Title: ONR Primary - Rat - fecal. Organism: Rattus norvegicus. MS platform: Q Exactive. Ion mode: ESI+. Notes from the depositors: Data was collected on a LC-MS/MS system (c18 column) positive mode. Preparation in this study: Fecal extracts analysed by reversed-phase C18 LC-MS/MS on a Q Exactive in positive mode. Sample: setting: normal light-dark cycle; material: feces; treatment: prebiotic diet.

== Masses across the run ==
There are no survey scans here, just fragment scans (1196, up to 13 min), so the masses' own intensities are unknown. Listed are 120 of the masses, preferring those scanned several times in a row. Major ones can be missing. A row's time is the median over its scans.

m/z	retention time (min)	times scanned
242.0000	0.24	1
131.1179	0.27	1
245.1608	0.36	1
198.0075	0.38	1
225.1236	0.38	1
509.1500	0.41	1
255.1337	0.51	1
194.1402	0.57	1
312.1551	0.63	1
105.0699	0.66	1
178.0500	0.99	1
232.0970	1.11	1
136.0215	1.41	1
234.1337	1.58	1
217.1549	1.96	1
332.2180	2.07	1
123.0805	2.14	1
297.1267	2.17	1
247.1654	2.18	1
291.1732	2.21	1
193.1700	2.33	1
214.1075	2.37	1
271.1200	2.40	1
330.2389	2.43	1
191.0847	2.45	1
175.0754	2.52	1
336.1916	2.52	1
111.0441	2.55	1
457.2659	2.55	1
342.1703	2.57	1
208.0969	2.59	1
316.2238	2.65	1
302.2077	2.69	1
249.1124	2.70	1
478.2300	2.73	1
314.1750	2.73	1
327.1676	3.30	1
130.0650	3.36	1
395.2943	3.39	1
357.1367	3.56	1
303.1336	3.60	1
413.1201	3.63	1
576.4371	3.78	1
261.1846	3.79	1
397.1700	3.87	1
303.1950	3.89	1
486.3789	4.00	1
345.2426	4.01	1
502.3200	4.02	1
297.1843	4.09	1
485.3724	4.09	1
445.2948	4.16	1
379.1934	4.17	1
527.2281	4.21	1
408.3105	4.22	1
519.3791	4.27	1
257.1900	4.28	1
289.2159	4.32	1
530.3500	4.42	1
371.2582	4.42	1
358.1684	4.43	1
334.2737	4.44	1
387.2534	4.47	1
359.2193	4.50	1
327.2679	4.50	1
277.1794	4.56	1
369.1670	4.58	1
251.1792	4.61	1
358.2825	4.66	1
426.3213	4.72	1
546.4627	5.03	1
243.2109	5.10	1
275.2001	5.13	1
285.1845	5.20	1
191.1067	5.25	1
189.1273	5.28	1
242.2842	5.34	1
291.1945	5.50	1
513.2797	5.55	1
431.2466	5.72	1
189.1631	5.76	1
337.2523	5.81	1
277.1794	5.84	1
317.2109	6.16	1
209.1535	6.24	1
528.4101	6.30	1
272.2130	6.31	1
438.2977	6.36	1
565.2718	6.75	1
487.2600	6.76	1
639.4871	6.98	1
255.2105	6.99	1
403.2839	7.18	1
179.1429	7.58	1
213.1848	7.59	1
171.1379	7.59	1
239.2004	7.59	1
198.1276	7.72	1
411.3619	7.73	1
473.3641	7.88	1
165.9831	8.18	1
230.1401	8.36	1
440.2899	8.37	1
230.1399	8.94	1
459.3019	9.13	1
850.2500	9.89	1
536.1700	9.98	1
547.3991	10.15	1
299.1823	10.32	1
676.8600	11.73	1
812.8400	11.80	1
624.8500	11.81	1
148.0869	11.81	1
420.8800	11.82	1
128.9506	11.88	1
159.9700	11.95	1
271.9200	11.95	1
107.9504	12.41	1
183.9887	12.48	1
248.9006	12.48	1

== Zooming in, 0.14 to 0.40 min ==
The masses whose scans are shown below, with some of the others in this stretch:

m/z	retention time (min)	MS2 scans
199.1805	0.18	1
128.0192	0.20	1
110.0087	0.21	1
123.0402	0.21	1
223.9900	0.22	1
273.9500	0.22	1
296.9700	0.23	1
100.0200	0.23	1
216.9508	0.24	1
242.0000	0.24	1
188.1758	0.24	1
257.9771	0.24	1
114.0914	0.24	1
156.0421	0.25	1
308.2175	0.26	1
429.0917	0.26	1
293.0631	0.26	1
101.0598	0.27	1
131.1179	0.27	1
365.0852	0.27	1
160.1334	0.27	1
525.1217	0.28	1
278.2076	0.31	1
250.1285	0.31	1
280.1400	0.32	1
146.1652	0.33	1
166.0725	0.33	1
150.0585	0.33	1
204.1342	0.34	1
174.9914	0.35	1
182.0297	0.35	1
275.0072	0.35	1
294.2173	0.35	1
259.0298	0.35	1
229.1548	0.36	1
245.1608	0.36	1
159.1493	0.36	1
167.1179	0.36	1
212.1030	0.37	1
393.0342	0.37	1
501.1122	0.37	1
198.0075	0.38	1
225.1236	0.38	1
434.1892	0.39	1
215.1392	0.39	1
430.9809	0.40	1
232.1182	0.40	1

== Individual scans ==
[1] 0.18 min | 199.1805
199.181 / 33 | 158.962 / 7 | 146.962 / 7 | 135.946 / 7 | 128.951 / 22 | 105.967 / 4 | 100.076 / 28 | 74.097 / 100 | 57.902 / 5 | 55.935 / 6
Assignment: Ion C11H23N2O+, likely [M+H]+ of C11H22N2O; structure open.
Assigned peaks:
  74.097 C4H12N+ (loss of C7H11NO)
  100.076 C5H10NO+ (loss of C6H13N)
  199.181 precursor
Candidates for C11H22N2O [M+H]+, with the chance of each:
  3-cyclohexyl-1,1-diethylurea, CCN(CC)C(=O)NC1CCCCC1 (18%)
  other (82%)

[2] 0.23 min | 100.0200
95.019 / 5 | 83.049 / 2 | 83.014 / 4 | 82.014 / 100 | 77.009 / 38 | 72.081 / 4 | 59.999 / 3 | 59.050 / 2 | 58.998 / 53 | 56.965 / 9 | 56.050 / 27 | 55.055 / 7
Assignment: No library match. Formula: undetermined.

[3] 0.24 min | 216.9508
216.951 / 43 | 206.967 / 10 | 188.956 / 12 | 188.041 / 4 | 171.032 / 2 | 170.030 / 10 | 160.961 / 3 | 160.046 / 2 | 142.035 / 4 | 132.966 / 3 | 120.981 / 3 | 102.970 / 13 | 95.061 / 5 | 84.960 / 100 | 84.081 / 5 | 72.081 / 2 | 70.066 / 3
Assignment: Reads as inorganic or metal-containing ion.

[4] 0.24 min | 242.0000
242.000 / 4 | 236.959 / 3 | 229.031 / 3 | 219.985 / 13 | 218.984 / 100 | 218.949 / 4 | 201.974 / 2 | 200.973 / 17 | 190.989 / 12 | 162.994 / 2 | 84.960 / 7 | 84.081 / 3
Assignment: Reads as inorganic or metal-containing ion.

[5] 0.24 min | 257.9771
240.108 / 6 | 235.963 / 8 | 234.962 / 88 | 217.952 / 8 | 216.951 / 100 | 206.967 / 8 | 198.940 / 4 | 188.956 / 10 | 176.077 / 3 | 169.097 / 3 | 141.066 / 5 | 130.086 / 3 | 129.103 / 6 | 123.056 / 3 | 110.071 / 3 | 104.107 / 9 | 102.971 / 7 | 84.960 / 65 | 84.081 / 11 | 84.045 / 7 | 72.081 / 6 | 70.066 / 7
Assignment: Reads as inorganic or metal-containing ion.

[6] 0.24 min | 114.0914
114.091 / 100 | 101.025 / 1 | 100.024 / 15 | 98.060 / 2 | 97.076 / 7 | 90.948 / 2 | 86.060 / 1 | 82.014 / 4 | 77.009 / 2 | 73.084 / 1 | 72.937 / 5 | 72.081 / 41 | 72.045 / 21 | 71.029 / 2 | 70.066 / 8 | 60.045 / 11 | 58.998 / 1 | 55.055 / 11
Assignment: The ion is C6H12NO+. May be an in-source fragment.
Assigned peaks:
  55.055 C4H7+ (loss of C2H5NO)
  60.045 C2H6NO+ (loss of C4H6)
  70.066 C4H8N+ (loss of C2H4O)
  72.045 C3H6NO+ (loss of C3H6)
  72.081 C4H10N+ (loss of C2H2O)
  98.060 C5H8NO+ (loss of CH4)
  114.091 precursor

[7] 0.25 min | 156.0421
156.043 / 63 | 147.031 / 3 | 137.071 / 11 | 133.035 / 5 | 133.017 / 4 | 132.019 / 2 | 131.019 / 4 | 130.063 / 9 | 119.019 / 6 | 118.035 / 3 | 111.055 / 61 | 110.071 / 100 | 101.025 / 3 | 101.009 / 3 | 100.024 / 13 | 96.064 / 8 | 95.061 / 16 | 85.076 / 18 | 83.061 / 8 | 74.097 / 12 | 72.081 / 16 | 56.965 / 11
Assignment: Reads as inorganic or metal-containing ion. This scan alone may not settle the call.

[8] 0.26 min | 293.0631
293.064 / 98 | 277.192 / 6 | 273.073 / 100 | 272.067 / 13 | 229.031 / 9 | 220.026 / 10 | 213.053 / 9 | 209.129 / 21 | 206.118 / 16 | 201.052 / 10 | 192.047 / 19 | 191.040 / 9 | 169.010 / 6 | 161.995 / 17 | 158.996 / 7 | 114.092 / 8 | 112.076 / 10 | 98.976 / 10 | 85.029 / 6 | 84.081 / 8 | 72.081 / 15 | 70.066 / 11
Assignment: Reads as metal adduct ion.

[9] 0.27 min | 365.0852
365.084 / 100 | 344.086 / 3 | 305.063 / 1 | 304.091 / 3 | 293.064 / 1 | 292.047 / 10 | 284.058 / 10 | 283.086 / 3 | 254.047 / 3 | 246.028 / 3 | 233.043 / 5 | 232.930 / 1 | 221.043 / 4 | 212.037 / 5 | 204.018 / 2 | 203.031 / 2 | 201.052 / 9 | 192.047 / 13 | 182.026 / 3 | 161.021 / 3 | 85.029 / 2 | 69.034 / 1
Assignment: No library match. Formula: undetermined. Mass differences fit C5H8O4 to 233.043. By mass alone: 85.029 C4H5O2+, 69.034 C4H5O+.

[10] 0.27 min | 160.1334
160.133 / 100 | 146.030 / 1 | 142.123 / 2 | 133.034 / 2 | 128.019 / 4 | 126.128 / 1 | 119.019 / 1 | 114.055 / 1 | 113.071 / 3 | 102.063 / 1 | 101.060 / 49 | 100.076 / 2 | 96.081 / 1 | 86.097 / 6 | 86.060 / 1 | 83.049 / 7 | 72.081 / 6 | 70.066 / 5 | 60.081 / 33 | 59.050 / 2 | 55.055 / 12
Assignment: The ion is C8H18NO2+.
Assigned peaks:
  55.055 C4H7+ (loss of C4H11NO2)
  60.081 C3H10N+ (loss of C5H8O2)
  70.066 C4H8N+ (loss of C4H10O2)
  72.081 C4H10N+ (loss of C4H8O2)
  83.049 C5H7O+
  86.097 C5H12N+ (loss of C3H6O2)
  100.076 C5H10NO+ (loss of C3H8O)
  101.060 C5H9O2+ (loss of C3H9N)
  142.123 C8H16NO+ (loss of H2O)
  160.133 precursor

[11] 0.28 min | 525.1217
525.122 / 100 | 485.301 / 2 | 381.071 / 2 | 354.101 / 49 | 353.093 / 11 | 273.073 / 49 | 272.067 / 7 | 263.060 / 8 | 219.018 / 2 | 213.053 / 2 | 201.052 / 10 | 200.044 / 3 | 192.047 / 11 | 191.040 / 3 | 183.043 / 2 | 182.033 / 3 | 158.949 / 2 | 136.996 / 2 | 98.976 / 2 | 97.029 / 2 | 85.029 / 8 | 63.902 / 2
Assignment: Best ion formula, uncertain: C18H30KO15+. Another ion of the same compound would help confirm this.
Assigned peaks:
  85.029 C4H5O2+
  183.043 C7H12KO3+
  201.052 C7H14KO4+
  213.053 C8H14KO4+
  263.060 C6H15O11+
  273.073 C10H18KO6+
  353.093 C9H21O14+ (loss of C9H9KO)
  525.122 precursor

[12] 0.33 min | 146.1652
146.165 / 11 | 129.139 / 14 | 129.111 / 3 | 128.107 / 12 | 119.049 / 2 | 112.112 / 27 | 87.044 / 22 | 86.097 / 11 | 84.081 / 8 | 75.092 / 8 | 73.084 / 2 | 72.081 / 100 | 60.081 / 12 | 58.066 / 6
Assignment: Likely spermidine, NCCCCNCCCN (C7H19N3, [M+H]+).
Assigned peaks:
  58.066 C3H8N+ (loss of C4H12N2)
  60.081 C3H10N+ (loss of C4H10N2)
  72.081 C4H10N+ from *CCCCN
  75.092 C3H11N2+ (loss of C4H9N)
  86.097 C5H12N+ (loss of C2H8N2)
  129.139 C7H17N2+ (loss of NH3)
  146.165 precursor
Candidates for C7H19N3 [M+H]+, with the chance of each:
  spermidine, NCCCCNCCCN (89%)
  other (11%)

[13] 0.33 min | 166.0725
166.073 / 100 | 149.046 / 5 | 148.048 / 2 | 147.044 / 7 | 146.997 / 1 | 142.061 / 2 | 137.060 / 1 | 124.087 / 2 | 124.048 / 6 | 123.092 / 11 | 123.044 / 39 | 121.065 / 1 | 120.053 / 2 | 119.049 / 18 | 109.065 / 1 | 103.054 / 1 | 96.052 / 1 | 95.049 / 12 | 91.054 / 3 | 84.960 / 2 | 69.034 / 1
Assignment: Best ion formula, uncertain: C6H8N5O+.

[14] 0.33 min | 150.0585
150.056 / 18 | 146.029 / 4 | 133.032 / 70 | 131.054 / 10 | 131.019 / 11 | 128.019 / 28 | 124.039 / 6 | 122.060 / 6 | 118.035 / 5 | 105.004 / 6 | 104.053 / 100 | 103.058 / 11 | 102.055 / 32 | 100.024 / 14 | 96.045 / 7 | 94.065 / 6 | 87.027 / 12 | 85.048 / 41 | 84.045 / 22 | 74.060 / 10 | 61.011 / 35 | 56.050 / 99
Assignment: C5H11NO2S, [M+H]+: Methionine or an isomer (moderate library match). CSCCC(N)C(=O)O.
Assigned peaks:
  56.050 C3H6N+ (loss of C2H6O2S)
  61.011 C2H5S+ (loss of C3H7NO2)
  74.060 C3H8NO+ (loss of C2H4OS)
  84.045 C4H6NO+
  87.027 C4H7S+ (loss of CH5NO2)
  102.055 C4H8NO2+ (loss of CH4S)
  104.053 C4H10NS+ (loss of CH2O2)
  133.032 C5H9O2S+ (loss of NH3)

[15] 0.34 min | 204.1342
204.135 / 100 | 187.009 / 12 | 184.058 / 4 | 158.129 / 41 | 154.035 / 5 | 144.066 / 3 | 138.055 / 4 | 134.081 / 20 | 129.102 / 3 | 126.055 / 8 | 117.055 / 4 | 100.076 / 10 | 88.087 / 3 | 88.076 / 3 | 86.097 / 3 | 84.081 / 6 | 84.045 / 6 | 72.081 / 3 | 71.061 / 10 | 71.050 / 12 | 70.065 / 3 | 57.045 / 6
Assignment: Ion C8H18N3O3+, likely [M+H]+ of C8H17N3O3; structure open.
Assigned peaks:
  57.045 C2H5N2+ (loss of C6H13NO3)
  70.065 C4H8N+ (loss of C4H10N2O3)
  71.050 C4H7O+ (loss of C4H11N3O2)
  71.061 C3H7N2+ (loss of C5H11NO3)
  72.081 C4H10N+ (loss of C4H8N2O3)
  84.045 C4H6NO+ (loss of C4H12N2O2)
  84.081 C5H10N+ (loss of C3H8N2O3)
  86.097 C5H12N+ (loss of C3H6N2O3)
  88.076 C4H10NO+ (loss of C4H8N2O2)
  88.087 C3H10N3+ (loss of C5H8O3)
  100.076 C5H10NO+ (loss of C3H8N2O2)
  117.055 C5H9O3+ (loss of C3H9N3)
  126.055 C6H8NO2+
  129.102 C6H13N2O+ (loss of C2H5NO2)
  134.081 C5H12NO3+ (loss of C3H6N2)
  144.066 C6H10NO3+ (loss of C2H8N2)
  158.129 C7H16N3O+ (loss of CH2O2)
  204.135 precursor
Candidates for C8H17N3O3 [M+H]+, with the chance of each:
  CN=C(NC)NCCCC(O)C(=O)O (in silico) (20%)
  other (80%)

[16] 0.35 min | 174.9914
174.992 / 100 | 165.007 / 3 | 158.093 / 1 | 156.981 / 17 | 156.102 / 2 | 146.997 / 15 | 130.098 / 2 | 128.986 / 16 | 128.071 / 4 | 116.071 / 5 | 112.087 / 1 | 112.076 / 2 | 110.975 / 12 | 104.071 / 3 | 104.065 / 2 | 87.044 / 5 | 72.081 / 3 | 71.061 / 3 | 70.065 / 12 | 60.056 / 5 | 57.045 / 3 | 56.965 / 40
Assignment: Reads as calcium adduct ion (CaC4H7O5+).

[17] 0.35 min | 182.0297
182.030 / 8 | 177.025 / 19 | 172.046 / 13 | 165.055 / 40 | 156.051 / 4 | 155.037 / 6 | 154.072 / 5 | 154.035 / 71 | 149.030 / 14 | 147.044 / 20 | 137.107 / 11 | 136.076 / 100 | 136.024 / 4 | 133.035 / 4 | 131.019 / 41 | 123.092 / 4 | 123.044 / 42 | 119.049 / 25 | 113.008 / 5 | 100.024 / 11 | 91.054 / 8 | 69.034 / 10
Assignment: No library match. Formula: undetermined. Mass differences fit CO to 154.035.

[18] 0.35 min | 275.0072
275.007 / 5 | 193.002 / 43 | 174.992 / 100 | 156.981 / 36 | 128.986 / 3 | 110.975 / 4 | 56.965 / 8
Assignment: Reads as metal adduct ion.

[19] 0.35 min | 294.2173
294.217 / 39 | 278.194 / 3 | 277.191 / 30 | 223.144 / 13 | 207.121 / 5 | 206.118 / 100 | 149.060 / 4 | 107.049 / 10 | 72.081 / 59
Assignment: Level 3: related to the [M+H]+ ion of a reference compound, NCCCCNCCCNC(=O)C=Cc1ccccc1, with +H2O (+18.0106 Da). (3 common, 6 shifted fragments) Ion formula C16H28N3O2+. Likely change: water added: a hydrated form, or a less dehydrated ion of the same compound. The link is tentative.
Assigned peaks:
  72.081 C4H10N+
  149.060 C9H9O2+ (loss of C7H19N3)
  206.118 C12H16NO2+ (loss of C4H12N2)
  223.144 C12H19N2O2+ (loss of C4H9N)
  277.191 C16H25N2O2+ (loss of NH3)
  294.217 precursor

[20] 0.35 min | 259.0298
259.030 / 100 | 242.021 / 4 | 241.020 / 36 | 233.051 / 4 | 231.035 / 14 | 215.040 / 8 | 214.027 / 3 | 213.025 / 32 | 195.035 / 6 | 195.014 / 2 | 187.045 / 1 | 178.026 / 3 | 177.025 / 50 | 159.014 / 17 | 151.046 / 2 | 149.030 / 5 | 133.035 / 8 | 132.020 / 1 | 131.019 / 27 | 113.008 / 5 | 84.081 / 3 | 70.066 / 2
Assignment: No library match. Ranked ion formulas (unconfirmed): C10H12ClN2O2S+, score 0.81; C9H12N2O3PS+, score 0.10. If right, neutral C10H11ClN2O2S, [M+H]+. If C10H12ClN2O2S+: peaks explained: 241.020 C10H10ClN2OS+, 231.035 C9H12ClN2OS+, 215.040 C9H12ClN2S+, 213.025 C9H10ClN2S+, 177.025 C6H10ClN2S+, 84.081 C5H10N+, 70.066 C4H8N+. Mass differences fit H2O to 241.020, CO to 231.035, CO2 to 215.040, CH2O2 to 213.025.

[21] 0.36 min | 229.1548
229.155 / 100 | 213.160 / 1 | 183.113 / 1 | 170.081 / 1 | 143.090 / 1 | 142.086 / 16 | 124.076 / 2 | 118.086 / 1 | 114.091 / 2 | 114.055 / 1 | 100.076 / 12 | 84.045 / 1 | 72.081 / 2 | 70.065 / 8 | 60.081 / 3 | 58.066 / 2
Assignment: The ion is C11H21N2O3+. Likely class: Carboxylic acids and derivatives.
Assigned peaks:
  58.066 C3H8N+ (loss of C8H13NO3)
  60.081 C3H10N+ (loss of C8H11NO3)
  70.065 C4H8N+ (loss of C7H13NO3)
  72.081 C4H10N+ (loss of C7H11NO3)
  84.045 C4H6NO+ (loss of C7H15NO2)
  100.076 C5H10NO+ (loss of C6H11NO2)
  114.055 C5H8NO2+ (loss of C6H13NO)
  114.091 C6H12NO+ (loss of C5H9NO2)
  118.086 C5H12NO2+ (loss of C6H9NO)
  124.076 C7H10NO+ (loss of C4H11NO2)
  142.086 C7H12NO2+ (loss of C4H9NO)
  170.081 C8H12NO3+ (loss of C3H9N)
  183.113 C9H15N2O2+ (loss of C2H6O)
  229.155 precursor

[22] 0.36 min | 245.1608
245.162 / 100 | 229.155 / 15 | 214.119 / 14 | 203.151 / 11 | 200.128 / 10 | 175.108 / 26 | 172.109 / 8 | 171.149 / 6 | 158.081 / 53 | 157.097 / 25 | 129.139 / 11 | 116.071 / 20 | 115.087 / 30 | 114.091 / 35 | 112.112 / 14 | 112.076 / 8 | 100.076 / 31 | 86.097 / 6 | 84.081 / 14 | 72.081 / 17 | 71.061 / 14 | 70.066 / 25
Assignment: Ion C10H21N4O3+, likely [M+H]+ of C10H20N4O3; structure open.
Assigned peaks:
  70.066 C4H8N+ (loss of C6H13N3O3)
  71.061 C3H7N2+ (loss of C7H14N2O3)
  72.081 C4H10N+ (loss of C6H11N3O3)
  84.081 C5H10N+ (loss of C5H11N3O3)
  86.097 C5H12N+ (loss of C5H9N3O3)
  100.076 C5H10NO+ (loss of C5H11N3O2)
  112.076 C6H10NO+ (loss of C4H11N3O2)
  112.112 C7H14N+ (loss of C3H7N3O3)
  114.091 C6H12NO+ (loss of C4H9N3O2)
  115.087 C5H11N2O+ (loss of C5H10N2O2)
  116.071 C5H10NO2+ (loss of C5H11N3O)
  129.139 C7H17N2+ (loss of C3H4N2O3)
  157.097 C7H13N2O2+ (loss of C3H8N2O)
  158.081 C7H12NO3+ (loss of C3H9N3)
  171.149 C9H19N2O+ (loss of CH2N2O2)
  172.109 C7H14N3O2+ (loss of C3H7NO)
  175.108 C7H15N2O3+ (loss of C3H6N2)
  203.151 C8H19N4O2+ (loss of C2H2O)
  214.119 C9H16N3O3+ (loss of CH5N)
  245.162 precursor
Candidates for C10H20N4O3 [M+H]+, with the chance of each:
  CN=C(NC)NCCCC(NC(C)=O)C(=O)O (in silico) (21%)
  other (79%)

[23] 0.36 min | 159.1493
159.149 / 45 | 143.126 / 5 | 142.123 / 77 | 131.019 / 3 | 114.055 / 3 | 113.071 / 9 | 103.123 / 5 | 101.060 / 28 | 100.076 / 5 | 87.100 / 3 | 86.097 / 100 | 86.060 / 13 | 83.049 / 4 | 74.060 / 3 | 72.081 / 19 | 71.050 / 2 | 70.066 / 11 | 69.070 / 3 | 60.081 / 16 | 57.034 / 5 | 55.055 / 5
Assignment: Putatively C3:0 Cadaverine (C8H18N2O, [M+H]+): CCC(=O)NCCCCCN The spectrum does not separate it from putrescine-C4:0 (CCCC(=O)NCCCCN).
Assigned peaks:
  55.055 C4H7+ (loss of C4H12N2O)
  57.034 C3H5O+ (loss of C5H14N2)
  60.081 C3H10N+ (loss of C5H9NO)
  69.070 C5H9+ (loss of C3H10N2O)
  70.066 C4H8N+ (loss of C4H11NO)
  72.081 C4H10N+ (loss of C4H9NO)
  74.060 C3H8NO+ (loss of C5H11N)
  83.049 C5H7O+
  86.060 C4H8NO+ (loss of C4H11N)
  86.097 C5H12N+ (loss of C3H7NO)
  100.076 C5H10NO+ (loss of C3H9N)
  103.123 C5H15N2+ (loss of C3H4O)
  142.123 C8H16NO+ (loss of NH3)
  159.149 precursor

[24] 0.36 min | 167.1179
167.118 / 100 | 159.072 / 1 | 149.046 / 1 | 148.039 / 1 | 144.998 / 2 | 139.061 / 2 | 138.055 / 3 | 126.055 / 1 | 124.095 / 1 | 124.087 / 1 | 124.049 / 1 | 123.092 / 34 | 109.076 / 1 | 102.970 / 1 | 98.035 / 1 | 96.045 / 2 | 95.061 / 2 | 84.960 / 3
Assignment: Best ion formula, uncertain: C9H15N2O+.
Assigned peaks:
  95.061 C5H7N2+ (loss of C4H8O)
  96.045 C5H6NO+ (loss of C4H9N)
  123.092 C7H11N2+ (loss of C2H4O)
  167.118 precursor

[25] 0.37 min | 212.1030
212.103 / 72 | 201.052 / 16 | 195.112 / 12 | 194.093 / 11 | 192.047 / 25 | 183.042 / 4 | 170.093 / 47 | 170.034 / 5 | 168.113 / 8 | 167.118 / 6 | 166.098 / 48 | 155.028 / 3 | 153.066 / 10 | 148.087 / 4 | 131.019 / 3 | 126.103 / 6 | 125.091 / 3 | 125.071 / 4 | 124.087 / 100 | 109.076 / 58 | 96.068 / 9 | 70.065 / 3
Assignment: Formula C9H13N3O3, ion [M+H]+. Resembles N-Acetyl-3-methylhistidine (CC(=O)NC(Cc1cncn1C)C(=O)O) but not peak for peak; possibly an isomer.
Assigned peaks:
  109.076 C6H9N2+ (loss of C3H5NO3)
  124.087 C6H10N3+ (loss of C3H4O3)
  125.071 C6H9N2O+ (loss of C3H5NO2)
  126.103 C6H12N3+ (loss of C3H2O3)
  148.087 C8H10N3+ (loss of CH2O2 + H2O)
  153.066 C7H9N2O2+ (loss of C2H5NO)
  166.098 C8H12N3O+ (loss of CH2O2)
  168.113 C8H14N3O+ (loss of CO2)
  170.093 C7H12N3O2+ (loss of C2H2O)
  194.093 C9H12N3O2+ (loss of H2O)
  212.103 precursor

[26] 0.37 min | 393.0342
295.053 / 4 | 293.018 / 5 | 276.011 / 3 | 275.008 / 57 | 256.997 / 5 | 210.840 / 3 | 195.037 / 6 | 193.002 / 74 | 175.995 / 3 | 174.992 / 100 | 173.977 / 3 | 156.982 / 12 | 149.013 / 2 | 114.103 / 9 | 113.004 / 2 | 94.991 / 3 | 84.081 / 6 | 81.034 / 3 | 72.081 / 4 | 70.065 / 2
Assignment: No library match. Ranked ion formulas (unconfirmed): C11H13N4O10S+, score 0.36. By mass alone: 84.081 C5H10N+.

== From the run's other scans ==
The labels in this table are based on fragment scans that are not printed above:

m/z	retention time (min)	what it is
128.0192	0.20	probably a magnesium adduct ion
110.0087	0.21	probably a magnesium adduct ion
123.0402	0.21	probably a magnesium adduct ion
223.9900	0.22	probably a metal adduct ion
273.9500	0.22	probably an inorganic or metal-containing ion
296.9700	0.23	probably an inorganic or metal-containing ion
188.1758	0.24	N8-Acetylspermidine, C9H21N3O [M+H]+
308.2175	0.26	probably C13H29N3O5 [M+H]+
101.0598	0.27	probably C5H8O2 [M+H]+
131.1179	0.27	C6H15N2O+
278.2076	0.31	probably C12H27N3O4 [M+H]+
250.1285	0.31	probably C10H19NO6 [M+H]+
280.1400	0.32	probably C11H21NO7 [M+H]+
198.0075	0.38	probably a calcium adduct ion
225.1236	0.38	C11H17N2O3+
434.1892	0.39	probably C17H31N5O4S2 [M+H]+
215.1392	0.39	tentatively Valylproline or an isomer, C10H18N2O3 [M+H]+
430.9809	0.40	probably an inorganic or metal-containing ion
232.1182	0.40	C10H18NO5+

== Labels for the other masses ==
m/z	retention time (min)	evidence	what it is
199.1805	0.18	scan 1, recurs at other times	probably C11H22N2O [M+H]+ (perhaps background, or a peak's tail)
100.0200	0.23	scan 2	unlabelled
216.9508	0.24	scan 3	probably an inorganic or metal-containing ion
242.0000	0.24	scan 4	probably an inorganic or metal-containing ion
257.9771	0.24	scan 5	probably an inorganic or metal-containing ion
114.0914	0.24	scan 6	C6H12NO+
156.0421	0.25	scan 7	probably an inorganic or metal-containing ion
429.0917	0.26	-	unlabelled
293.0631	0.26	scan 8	probably a metal adduct ion
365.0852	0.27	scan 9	unlabelled
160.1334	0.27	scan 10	C8H18NO2+
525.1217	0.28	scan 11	tentatively C18H30KO15+
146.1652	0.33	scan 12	likely spermidine, C7H19N3 [M+H]+
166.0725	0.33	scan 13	tentatively C6H8N5O+
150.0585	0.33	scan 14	tentatively Methionine or an isomer, C5H11NO2S [M+H]+
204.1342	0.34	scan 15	probably C8H17N3O3 [M+H]+
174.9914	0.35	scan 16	probably a calcium adduct ion
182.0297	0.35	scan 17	unlabelled
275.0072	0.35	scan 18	probably a metal adduct ion
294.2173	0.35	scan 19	C16H28N3O2+
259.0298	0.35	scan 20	unlabelled
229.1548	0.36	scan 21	C11H21N2O3+
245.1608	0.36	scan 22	probably C10H20N4O3 [M+H]+
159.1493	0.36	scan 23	putatively C3:0 Cadaverine or an isomer, C8H18N2O [M+H]+
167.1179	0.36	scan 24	tentatively C9H15N2O+
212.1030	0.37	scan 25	tentatively N-Acetyl-3-methylhistidine or an isomer, C9H13N3O3 [M+H]+
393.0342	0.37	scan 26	unlabelled
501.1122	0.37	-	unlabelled